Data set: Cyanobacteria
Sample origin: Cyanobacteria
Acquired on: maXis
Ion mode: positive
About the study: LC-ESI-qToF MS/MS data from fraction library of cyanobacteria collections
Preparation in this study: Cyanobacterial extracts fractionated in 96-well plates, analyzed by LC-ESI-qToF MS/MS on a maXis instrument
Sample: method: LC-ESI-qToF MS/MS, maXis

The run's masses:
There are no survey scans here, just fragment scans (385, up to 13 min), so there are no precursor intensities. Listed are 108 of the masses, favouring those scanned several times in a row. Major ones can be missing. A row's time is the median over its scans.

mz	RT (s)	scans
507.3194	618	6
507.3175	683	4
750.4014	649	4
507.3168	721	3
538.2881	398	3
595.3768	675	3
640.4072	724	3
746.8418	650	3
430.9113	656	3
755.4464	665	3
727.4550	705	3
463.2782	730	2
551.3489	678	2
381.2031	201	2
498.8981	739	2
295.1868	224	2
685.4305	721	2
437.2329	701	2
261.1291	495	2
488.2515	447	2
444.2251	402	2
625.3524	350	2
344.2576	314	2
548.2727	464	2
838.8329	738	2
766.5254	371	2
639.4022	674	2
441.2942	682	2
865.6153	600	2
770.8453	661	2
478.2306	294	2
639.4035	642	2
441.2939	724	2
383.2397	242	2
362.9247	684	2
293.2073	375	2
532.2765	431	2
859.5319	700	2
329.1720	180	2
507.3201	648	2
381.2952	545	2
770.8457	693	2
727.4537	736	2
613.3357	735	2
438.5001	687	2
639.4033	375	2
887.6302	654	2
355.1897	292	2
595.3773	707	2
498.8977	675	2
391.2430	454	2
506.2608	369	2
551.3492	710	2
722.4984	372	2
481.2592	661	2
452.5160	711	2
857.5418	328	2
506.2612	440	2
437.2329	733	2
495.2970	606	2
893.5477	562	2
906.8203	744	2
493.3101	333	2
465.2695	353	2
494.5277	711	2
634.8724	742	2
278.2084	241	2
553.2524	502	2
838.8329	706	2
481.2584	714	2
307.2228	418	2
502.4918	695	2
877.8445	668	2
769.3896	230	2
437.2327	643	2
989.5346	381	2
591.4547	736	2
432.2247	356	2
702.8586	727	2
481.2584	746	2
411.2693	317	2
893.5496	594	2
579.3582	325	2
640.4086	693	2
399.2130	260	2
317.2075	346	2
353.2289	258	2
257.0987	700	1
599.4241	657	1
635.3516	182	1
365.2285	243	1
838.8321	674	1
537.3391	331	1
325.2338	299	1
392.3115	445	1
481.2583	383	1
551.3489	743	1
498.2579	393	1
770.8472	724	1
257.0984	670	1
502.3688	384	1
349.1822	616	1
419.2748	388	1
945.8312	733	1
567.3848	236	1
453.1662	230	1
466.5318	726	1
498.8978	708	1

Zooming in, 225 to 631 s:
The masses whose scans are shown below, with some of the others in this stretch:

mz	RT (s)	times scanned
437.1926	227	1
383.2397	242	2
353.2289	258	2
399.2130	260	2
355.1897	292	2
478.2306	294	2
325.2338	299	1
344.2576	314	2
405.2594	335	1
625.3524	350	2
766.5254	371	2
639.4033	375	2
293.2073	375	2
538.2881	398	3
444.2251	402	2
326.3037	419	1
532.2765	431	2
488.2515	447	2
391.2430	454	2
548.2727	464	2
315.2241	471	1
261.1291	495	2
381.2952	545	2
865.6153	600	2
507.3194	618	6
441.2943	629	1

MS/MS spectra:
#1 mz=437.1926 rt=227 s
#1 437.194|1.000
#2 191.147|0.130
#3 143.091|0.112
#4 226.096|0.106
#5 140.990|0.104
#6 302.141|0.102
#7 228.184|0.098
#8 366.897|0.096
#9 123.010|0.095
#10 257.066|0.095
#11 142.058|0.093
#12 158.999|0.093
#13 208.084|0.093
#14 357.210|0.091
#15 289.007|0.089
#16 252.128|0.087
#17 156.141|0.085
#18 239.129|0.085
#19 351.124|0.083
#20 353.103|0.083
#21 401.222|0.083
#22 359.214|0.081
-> Tentative composition C24H30NaO6+. Another ion of the same compound would help confirm this.

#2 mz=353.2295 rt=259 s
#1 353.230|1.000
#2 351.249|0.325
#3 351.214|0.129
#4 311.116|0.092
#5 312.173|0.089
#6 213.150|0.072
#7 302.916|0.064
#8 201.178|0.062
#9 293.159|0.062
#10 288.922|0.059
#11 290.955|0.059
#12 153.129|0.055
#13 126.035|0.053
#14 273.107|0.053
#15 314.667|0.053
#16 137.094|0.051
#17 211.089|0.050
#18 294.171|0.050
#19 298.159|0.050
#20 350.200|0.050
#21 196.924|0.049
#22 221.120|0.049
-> Tentative composition C20H33O5+. This scan alone may not settle the call.

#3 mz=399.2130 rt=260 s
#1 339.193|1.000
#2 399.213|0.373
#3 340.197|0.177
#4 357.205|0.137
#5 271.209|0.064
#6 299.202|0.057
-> Tentative composition C22H32NaO5+. Confidence 0.77.
Peak assignments: 271.209 = C19H27O+; 299.202 = C20H27O2+; 339.193 = C20H28NaO3+ loss of C2H4O2; 399.213 = C22H32NaO5+ (precursor)

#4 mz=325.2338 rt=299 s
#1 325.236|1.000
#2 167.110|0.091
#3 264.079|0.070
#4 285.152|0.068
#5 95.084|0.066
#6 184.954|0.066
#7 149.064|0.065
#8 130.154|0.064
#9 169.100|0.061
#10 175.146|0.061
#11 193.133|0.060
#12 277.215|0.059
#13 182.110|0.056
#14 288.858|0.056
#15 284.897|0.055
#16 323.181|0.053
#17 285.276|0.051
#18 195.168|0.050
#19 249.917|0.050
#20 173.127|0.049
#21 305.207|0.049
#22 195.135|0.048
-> Tentative composition C17H34NaO4+. Another ion of the same compound would help confirm this.

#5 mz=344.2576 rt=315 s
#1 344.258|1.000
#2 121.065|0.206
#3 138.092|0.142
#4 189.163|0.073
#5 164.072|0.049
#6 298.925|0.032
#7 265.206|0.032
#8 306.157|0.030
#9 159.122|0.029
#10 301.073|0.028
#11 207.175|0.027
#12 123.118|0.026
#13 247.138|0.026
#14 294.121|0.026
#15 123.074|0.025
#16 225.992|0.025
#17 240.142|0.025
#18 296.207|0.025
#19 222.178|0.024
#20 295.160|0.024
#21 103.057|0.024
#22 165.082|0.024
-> Composition C22H34NO2+; not identified further.

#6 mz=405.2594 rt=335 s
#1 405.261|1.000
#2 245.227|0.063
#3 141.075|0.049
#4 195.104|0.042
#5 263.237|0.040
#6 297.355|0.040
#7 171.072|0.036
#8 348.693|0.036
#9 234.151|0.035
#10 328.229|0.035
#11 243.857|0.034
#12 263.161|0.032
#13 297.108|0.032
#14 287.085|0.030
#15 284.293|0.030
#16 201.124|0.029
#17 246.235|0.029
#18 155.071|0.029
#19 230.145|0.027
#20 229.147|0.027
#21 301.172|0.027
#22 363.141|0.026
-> Tentative composition C22H38NaO5+. This scan alone may not settle the call.

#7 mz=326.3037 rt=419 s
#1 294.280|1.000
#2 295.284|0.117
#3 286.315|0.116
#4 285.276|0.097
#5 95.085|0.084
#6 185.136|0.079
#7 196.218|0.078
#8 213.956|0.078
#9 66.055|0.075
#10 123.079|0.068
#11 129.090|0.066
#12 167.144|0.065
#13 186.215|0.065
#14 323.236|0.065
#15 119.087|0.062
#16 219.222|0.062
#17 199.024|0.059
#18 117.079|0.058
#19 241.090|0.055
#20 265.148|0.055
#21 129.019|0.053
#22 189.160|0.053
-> Tentative composition C20H40NO2+. Confidence 0.76.
Peak assignments: 95.085 = C7H11+; 119.087 = C9H11+; 123.079 = C8H11O+; 129.090 = C7H13O2+; 167.144 = C11H19O+; 285.276 = C18H37O2+ loss of C2H3N; 294.280 = C19H36NO+ loss of CH4O

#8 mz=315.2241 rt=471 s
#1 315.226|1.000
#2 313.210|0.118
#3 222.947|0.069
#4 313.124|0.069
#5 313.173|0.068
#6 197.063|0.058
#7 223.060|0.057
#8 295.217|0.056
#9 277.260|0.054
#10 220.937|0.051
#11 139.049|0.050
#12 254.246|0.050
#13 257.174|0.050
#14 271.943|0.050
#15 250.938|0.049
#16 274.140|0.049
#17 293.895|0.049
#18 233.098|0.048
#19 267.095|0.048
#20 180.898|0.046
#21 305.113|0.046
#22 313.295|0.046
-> Tentative composition C14H32N2NaO4+. Another ion of the same compound would help confirm this.

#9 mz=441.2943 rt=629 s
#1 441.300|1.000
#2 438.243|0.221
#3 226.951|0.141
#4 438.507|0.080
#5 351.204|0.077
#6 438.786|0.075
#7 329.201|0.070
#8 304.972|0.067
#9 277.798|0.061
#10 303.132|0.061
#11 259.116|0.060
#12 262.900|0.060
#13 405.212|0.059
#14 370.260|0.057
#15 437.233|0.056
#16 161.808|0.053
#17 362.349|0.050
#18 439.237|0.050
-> Tentative composition C26H42NaO4+. This scan alone may not settle the call.

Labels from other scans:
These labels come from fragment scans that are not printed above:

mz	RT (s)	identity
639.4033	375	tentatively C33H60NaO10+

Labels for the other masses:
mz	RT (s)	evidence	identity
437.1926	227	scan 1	tentatively C24H30NaO6+
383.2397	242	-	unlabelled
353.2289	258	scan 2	tentatively C20H33O5+
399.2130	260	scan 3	tentatively C22H32NaO5+
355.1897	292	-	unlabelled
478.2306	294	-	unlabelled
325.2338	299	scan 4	tentatively C17H34NaO4+
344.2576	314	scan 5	probably C22H34NO2+
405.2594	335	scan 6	tentatively C22H38NaO5+
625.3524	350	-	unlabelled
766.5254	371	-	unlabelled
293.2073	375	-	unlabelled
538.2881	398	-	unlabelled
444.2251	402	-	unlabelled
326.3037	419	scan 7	tentatively C20H40NO2+
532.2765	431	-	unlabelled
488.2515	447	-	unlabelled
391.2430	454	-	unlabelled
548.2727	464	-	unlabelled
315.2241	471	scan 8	tentatively C14H32N2NaO4+
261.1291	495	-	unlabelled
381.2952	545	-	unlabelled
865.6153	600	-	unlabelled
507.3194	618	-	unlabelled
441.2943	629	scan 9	tentatively C26H42NaO4+